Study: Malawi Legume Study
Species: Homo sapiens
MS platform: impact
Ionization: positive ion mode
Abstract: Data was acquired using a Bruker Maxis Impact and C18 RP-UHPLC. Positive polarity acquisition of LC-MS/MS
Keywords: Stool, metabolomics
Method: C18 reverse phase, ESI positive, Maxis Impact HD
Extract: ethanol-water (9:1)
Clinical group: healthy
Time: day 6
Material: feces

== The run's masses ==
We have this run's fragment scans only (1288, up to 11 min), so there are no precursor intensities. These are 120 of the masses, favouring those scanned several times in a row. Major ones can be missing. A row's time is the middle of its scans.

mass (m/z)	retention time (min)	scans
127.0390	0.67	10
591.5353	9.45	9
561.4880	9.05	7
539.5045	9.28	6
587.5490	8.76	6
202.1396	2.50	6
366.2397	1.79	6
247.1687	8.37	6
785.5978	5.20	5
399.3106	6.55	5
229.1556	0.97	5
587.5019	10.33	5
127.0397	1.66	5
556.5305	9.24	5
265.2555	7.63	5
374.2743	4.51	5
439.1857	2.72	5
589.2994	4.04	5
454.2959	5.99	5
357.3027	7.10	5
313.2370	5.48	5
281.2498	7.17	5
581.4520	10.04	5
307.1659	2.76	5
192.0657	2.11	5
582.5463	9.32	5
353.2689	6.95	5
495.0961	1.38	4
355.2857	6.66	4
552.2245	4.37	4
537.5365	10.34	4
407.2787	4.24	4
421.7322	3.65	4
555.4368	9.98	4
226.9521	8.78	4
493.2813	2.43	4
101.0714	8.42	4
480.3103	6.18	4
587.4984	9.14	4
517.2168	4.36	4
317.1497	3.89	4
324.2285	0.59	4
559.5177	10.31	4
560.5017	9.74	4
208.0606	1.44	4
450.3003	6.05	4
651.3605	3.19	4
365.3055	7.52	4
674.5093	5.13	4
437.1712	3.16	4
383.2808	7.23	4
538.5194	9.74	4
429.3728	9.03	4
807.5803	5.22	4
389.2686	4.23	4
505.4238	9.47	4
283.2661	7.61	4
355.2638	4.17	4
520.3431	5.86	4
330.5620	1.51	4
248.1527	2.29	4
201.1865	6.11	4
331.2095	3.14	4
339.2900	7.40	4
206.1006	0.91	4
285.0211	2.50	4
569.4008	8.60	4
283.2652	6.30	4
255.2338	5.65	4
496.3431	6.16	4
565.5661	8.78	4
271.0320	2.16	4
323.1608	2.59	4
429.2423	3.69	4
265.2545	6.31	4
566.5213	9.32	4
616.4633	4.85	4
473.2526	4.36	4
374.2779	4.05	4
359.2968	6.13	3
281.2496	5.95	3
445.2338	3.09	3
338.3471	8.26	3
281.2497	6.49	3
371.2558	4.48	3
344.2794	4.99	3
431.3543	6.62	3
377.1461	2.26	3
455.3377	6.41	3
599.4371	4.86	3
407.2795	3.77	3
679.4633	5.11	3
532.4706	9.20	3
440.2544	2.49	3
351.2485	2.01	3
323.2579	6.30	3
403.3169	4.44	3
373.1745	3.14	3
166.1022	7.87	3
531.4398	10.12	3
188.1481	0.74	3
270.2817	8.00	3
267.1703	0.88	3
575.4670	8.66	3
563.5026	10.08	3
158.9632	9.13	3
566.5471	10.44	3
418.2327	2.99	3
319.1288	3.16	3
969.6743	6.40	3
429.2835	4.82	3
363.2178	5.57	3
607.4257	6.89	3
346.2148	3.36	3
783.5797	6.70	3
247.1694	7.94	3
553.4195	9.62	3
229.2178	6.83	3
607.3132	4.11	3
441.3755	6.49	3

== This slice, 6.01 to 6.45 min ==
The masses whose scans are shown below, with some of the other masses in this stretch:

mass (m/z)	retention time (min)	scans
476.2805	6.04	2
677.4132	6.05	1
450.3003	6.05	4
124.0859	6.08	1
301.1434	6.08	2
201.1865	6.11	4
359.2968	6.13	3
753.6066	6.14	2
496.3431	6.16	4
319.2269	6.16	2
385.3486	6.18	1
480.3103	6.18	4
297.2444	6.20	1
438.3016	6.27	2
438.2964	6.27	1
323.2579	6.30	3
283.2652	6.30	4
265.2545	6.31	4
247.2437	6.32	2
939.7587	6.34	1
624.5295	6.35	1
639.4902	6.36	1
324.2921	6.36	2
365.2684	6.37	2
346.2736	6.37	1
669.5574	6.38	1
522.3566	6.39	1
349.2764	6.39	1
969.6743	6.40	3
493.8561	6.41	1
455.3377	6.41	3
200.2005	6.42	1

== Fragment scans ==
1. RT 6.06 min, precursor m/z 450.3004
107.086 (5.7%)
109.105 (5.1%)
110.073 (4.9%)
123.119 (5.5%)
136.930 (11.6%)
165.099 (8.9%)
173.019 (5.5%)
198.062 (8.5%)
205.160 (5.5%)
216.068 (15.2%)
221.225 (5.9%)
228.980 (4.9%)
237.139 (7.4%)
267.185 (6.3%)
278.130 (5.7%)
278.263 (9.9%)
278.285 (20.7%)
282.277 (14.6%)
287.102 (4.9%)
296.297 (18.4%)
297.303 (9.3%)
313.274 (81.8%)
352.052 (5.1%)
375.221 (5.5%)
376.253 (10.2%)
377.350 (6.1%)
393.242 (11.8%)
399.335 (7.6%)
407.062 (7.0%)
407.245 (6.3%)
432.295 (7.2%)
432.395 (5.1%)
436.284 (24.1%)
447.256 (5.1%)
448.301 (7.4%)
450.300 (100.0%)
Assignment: A weak lead: LPE O-17:2, C22H44NO6P, [M+H]+. This scan alone may not settle the call. Estimated probability 0.56.
Fragment ions: m/z 107.086 C8H11+; m/z 123.119 C9H15+; m/z 205.160 C14H21O+; m/z 221.225 C16H29+; m/z 278.285 C19H36N+; m/z 282.277 C18H36NO+; m/z 296.297 C19H38NO+; m/z 313.274 C19H37O3+; m/z 393.242 C19H38O6P+; m/z 432.295 C22H43NO5P+; m/z 436.284 C21H43NO6P+; m/z 450.300 precursor

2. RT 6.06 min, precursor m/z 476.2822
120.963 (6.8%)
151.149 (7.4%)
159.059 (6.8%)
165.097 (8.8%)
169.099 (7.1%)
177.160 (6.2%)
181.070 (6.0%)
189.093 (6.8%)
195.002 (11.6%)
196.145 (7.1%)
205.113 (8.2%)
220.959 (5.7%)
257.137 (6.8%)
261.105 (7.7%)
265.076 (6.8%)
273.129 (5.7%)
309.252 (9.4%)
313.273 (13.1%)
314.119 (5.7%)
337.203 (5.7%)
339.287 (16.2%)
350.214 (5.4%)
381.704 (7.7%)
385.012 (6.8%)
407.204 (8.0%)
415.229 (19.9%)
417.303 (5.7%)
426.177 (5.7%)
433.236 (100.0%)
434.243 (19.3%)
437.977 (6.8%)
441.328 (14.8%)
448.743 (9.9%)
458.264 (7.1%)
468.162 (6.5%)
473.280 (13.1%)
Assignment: Best ion formula, uncertain: C28H39NNaO4+. Another ion of the same compound would help confirm this. Estimated probability 0.62.
Fragment ions: m/z 151.149 C11H19+; m/z 189.093 C12H13O2+; m/z 257.137 C20H17+; m/z 273.129 C18H18NaO+; m/z 415.229 C26H32NaO3+; m/z 433.236 C26H34NaO4+; m/z 458.264 C28H37NNaO3+

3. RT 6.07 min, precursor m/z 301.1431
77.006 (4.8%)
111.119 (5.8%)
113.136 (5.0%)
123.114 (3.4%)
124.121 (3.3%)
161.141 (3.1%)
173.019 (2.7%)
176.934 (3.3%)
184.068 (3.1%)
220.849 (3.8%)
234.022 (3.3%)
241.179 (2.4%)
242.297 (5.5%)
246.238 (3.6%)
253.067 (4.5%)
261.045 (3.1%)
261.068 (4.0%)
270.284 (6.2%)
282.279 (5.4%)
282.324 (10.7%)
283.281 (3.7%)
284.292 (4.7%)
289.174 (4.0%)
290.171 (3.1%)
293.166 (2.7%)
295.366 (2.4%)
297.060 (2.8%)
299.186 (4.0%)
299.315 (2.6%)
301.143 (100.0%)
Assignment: Best ion formula, uncertain: C16H22NaO4+. This scan alone may not settle the call.

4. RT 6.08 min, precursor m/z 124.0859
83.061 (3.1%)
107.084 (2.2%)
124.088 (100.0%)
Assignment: Best ion formula, uncertain: C6H10N3+. This scan alone may not settle the call. Estimated probability 0.89.
Fragment ions: m/z 83.061 C4H7N2+; m/z 124.088 precursor

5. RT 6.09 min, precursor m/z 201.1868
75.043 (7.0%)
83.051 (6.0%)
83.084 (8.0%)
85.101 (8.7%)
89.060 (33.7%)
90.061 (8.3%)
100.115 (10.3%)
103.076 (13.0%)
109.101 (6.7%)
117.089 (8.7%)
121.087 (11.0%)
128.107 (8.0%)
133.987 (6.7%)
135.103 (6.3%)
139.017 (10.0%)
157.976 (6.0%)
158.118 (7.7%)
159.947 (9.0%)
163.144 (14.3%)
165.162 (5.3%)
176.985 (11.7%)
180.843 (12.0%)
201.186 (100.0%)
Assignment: C12H25O2+; most likely C12H24O2 as [M+H]+. No structure assigned.

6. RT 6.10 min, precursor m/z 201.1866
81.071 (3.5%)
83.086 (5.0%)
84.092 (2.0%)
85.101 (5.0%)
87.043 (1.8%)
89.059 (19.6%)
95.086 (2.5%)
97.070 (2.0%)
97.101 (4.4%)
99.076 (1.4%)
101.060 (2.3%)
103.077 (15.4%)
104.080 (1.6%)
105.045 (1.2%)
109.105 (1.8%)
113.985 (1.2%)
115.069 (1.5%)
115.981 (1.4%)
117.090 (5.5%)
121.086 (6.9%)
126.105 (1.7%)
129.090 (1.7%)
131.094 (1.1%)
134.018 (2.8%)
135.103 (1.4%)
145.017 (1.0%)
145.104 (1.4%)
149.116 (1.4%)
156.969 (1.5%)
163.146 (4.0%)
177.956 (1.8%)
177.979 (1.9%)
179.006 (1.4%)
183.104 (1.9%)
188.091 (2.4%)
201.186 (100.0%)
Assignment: Best ion formula, uncertain: C12H25O2+. Estimated probability 0.84.
Candidates for C12H24O2 [M+H]+, with the chance of each: Dodecanoic acid, CCCCCCCCCCCC(=O)O 0.28; Methyl undecanoate, CCCCCCCCCCC(=O)OC 0.07; not listed 0.65
Fragment ions: m/z 81.071 C6H9+; m/z 83.086 C6H11+; m/z 85.101 C6H13+; m/z 87.043 C4H7O2+; m/z 95.086 C7H11+; m/z 97.101 C7H13+; m/z 101.060 C5H9O2+; m/z 103.077 C5H11O2+; m/z 117.090 C6H13O2+; m/z 129.090 C7H13O2+; m/z 201.186 precursor

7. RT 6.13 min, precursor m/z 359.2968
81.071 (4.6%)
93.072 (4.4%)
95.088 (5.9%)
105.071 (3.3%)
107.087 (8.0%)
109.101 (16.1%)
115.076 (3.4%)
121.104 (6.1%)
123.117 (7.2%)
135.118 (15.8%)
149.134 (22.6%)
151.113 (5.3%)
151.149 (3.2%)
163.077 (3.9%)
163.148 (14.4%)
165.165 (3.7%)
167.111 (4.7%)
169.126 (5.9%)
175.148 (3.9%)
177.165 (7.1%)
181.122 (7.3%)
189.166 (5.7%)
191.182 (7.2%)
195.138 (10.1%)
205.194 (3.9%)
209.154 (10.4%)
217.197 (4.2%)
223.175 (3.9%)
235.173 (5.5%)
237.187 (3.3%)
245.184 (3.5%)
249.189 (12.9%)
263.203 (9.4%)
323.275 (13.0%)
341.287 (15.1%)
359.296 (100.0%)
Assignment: [M+H-H2O]+ of C24H40O3; best candidate, uncertain: Lithocholic acid, CC(CCC(=O)O)C1CCC2C3CCC4CC(O)CCC4(C)C3CCC12C. Estimated probability 0.52. Class: Steroids and steroid derivatives.
Candidates for C24H40O3 [M+H-H2O]+, with the chance of each: Lithocholic acid, CC(CCC(=O)O)C1CCC2C3CCC4CC(O)CCC4(C)C3CCC12C 0.52; CC(CCC(=O)O)C1CCC2C3CCC4(O)CCCCC4(C)C3CCC12C 0.04; CC(CCC(=O)O)C1CCC2C3CCC4CCCC(O)C4(C)C3CCC12C 0.04; not listed 0.40
Fragment ions: m/z 81.071 C6H9+; m/z 93.072 C7H9+; m/z 105.071 C8H9+; m/z 107.087 C8H11+; m/z 109.101 C8H13+; m/z 115.076 C6H11O2+; m/z 123.117 C9H15+; m/z 135.118 C10H15+; m/z 149.134 C11H17+; m/z 151.113 C10H15O+; m/z 151.149 C11H19+; m/z 163.077 C10H11O2+; m/z 163.148 C12H19+; m/z 165.165 C12H21+; m/z 175.148 C13H19+; m/z 177.165 C13H21+; m/z 181.122 C11H17O2+; m/z 189.166 C14H21+; m/z 191.182 C14H23+; m/z 195.138 C12H19O2+; m/z 209.154 C13H21O2+; m/z 217.197 C16H25+; m/z 235.173 C15H23O2+; m/z 237.187 C15H25O2+; m/z 249.189 C16H25O2+; m/z 263.203 C17H27O2+; m/z 323.275 C24H35+; m/z 341.287 C24H37O+; m/z 359.296 precursor

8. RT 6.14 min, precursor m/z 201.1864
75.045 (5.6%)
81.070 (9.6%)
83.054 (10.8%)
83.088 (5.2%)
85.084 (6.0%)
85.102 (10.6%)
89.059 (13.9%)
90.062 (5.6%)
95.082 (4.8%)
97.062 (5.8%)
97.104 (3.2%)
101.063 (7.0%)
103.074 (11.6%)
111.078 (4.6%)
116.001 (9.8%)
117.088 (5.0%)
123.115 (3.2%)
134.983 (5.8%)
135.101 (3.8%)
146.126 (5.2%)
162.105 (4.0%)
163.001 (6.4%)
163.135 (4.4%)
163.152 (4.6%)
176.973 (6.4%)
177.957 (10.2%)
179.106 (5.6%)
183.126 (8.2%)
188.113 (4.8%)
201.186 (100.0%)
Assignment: Best ion formula, uncertain: C12H25O2+.

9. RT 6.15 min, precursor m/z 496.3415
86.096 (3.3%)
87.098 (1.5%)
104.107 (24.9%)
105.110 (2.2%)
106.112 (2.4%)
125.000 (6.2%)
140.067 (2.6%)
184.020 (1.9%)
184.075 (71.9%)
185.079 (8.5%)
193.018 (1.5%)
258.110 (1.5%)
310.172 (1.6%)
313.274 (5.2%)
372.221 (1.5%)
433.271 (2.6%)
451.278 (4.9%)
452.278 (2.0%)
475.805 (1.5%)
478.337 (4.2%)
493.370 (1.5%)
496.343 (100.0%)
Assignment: Ion formula C24H51NO7P+; adduct and structure open. Estimated probability 0.99.
Fragment ions: m/z 86.096 C5H12N+; m/z 104.107 C5H14NO+; m/z 125.000 C2H6O4P+; m/z 313.274 C19H37O3+; m/z 478.337 C24H49NO6P+; m/z 496.343 precursor

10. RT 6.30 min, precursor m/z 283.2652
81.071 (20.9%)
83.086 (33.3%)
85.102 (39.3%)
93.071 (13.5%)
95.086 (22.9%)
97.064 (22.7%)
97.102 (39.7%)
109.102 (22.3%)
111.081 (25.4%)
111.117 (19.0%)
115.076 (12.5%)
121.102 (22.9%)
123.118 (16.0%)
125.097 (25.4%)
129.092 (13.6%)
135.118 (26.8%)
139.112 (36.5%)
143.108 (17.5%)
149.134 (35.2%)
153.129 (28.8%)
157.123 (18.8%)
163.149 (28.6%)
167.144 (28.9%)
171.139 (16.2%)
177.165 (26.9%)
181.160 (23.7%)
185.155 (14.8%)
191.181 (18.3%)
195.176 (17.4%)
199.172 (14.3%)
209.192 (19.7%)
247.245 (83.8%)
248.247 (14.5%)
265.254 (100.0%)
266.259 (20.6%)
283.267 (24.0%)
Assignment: Ion formula C18H35O2+; adduct and structure open. Estimated probability 1.00.
Fragment ions: m/z 81.071 C6H9+; m/z 83.086 C6H11+; m/z 85.102 C6H13+; m/z 93.071 C7H9+; m/z 95.086 C7H11+; m/z 97.064 C6H9O+; m/z 97.102 C7H13+; m/z 109.102 C8H13+; m/z 111.081 C7H11O+; m/z 111.117 C8H15+; m/z 115.076 C6H11O2+; m/z 121.102 C9H13+; m/z 123.118 C9H15+; m/z 125.097 C8H13O+; m/z 129.092 C7H13O2+; m/z 135.118 C10H15+; m/z 139.112 C9H15O+; m/z 143.108 C8H15O2+; m/z 149.134 C11H17+; m/z 153.129 C10H17O+; m/z 157.123 C9H17O2+; m/z 167.144 C11H19O+; m/z 171.139 C10H19O2+; m/z 181.160 C12H21O+; m/z 185.155 C11H21O2+; m/z 195.176 C13H23O+; m/z 199.172 C12H23O2+; m/z 209.192 C14H25O+; m/z 247.245 C18H31+; m/z 265.254 C18H33O+; m/z 283.267 precursor

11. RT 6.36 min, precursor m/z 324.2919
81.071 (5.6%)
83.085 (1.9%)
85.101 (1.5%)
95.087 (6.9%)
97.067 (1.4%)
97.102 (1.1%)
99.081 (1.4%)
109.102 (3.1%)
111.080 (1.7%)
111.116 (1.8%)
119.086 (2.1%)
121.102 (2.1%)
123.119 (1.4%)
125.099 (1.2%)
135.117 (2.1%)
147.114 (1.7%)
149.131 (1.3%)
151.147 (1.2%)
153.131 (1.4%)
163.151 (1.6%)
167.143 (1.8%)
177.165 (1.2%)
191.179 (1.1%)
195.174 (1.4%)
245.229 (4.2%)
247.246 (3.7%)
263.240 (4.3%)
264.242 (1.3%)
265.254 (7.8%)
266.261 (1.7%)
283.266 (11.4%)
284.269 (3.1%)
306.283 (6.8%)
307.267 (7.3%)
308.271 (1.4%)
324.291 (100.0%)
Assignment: Ion formula C20H38NO2+; adduct and structure open. Estimated probability 1.00.
Fragment ions: m/z 81.071 C6H9+; m/z 83.085 C6H11+; m/z 85.101 C6H13+; m/z 95.087 C7H11+; m/z 97.067 C6H9O+; m/z 97.102 C7H13+; m/z 99.081 C6H11O+; m/z 109.102 C8H13+; m/z 111.080 C7H11O+; m/z 111.116 C8H15+; m/z 119.086 C9H11+; m/z 121.102 C9H13+; m/z 123.119 C9H15+; m/z 135.117 C10H15+; m/z 151.147 C11H19+; m/z 167.143 C11H19O+; m/z 177.165 C13H21+; m/z 191.179 C14H23+; m/z 195.174 C13H23O+; m/z 245.229 C18H29+; m/z 247.246 C18H31+; m/z 263.240 C18H31O+; m/z 265.254 C18H33O+; m/z 283.266 C18H35O2+; m/z 306.283 C20H36NO+; m/z 307.267 C20H35O2+; m/z 324.291 precursor

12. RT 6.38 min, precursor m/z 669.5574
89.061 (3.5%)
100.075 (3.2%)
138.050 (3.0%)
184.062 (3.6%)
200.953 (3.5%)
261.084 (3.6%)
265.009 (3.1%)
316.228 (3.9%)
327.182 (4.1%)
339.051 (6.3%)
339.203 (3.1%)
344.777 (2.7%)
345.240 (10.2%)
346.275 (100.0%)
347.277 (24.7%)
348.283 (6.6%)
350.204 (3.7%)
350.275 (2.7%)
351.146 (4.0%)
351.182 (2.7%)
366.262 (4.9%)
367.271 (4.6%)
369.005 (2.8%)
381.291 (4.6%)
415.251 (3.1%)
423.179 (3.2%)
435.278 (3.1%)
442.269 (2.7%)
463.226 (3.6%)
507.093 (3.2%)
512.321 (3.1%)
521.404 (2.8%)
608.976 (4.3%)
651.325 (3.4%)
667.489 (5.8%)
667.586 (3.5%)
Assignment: Best ion formula, uncertain: C40H74N2NaO4+. This scan alone may not settle the call. Estimated probability 0.80.
Fragment ions: m/z 345.240 C20H34NaO3+; m/z 381.291 C23H38N2NaO+

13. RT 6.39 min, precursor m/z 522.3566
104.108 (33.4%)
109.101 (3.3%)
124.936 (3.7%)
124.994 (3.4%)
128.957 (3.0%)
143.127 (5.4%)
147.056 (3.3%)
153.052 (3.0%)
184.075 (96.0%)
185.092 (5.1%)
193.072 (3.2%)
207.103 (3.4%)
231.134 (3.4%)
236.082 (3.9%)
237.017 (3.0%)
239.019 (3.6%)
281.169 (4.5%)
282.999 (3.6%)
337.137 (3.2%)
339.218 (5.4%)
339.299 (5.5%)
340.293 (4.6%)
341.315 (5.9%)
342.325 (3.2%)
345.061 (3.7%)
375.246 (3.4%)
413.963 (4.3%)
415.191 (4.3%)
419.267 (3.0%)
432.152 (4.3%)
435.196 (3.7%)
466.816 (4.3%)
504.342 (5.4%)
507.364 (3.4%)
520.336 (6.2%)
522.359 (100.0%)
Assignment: Ion formula C26H53NO7P+; adduct and structure open. Estimated probability 0.98.
Fragment ions: m/z 104.108 C5H14NO+; m/z 522.359 precursor

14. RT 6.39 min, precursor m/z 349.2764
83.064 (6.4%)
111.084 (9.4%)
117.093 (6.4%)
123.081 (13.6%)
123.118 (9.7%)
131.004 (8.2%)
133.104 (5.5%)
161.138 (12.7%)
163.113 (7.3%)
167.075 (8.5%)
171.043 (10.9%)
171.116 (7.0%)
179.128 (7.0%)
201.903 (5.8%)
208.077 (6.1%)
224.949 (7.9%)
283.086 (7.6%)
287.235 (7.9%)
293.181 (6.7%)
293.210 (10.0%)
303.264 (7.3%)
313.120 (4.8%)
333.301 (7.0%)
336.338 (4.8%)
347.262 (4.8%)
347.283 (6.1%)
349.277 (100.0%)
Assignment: Best ion formula, uncertain: C22H37O3+. This scan alone may not settle the call.

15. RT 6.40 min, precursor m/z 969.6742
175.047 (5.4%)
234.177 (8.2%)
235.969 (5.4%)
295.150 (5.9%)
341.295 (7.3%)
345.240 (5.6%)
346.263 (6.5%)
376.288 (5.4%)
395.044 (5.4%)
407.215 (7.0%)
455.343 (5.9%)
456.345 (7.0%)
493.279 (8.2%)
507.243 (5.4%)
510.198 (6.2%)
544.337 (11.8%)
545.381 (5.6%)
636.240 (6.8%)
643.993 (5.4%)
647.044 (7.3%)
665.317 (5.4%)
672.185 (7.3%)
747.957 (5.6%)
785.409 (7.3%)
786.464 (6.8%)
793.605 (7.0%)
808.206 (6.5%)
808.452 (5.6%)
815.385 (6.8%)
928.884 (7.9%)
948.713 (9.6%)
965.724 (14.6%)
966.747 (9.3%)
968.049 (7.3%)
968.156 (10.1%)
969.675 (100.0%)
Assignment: Ion formula C48H98NaO17+; adduct and structure open. Another ion of the same compound would help confirm this.

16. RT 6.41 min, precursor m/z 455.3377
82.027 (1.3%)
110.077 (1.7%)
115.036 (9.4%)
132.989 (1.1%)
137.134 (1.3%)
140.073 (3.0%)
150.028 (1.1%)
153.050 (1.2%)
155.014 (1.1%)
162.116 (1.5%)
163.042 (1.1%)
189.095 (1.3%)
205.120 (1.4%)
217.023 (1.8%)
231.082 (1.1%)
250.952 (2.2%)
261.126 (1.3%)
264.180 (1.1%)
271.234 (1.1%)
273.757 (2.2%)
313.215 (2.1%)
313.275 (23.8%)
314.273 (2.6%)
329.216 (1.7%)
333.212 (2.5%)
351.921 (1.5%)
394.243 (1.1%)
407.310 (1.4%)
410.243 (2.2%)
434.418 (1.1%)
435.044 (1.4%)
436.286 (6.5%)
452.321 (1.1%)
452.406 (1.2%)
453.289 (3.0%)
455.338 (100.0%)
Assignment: Best ion formula, uncertain: C24H48NaO6+. This scan alone may not settle the call. Estimated probability 0.72.
Fragment ions: m/z 115.036 C3H8NaO3+; m/z 137.134 C10H17+; m/z 313.275 C19H37O3+; m/z 455.338 precursor

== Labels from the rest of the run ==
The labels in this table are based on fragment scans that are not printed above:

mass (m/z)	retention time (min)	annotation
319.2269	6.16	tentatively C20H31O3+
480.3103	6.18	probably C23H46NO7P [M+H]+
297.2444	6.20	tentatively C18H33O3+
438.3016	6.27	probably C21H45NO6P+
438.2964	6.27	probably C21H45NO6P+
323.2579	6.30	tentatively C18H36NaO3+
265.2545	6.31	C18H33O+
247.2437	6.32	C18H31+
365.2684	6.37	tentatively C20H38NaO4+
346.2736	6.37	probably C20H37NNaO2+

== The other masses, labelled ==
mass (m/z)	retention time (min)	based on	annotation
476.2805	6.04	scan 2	tentatively C28H39NNaO4+
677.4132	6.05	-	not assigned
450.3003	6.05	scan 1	tentatively LPE O-17:2, C22H44NO6P [M+H]+
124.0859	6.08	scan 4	tentatively C6H10N3+
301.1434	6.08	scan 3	tentatively C16H22NaO4+
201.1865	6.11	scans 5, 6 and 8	probably C12H24O2 [M+H]+
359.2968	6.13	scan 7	tentatively Lithocholic acid, C24H40O3 [M+H-H2O]+
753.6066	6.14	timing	probably [2M+H]+ of the molecule that gives 359.2968 (tentatively Lithocholic acid)
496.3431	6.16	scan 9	C24H51NO7P+
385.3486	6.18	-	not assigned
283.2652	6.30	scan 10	C18H35O2+
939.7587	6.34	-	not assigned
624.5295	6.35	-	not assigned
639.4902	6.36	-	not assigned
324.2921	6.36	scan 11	C20H38NO2+
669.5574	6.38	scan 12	tentatively C40H74N2NaO4+
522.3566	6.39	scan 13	C26H53NO7P+
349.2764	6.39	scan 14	tentatively C22H37O3+
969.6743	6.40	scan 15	probably C48H98NaO17+
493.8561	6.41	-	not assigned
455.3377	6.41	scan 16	tentatively C24H48NaO6+
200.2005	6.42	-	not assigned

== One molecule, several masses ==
- At 6.13 min, 2 masses probably come from one molecule, tentatively Lithocholic acid (C24H40O3): 359.2968 [M+H-H2O]+ and 753.6066 [2M+H]+.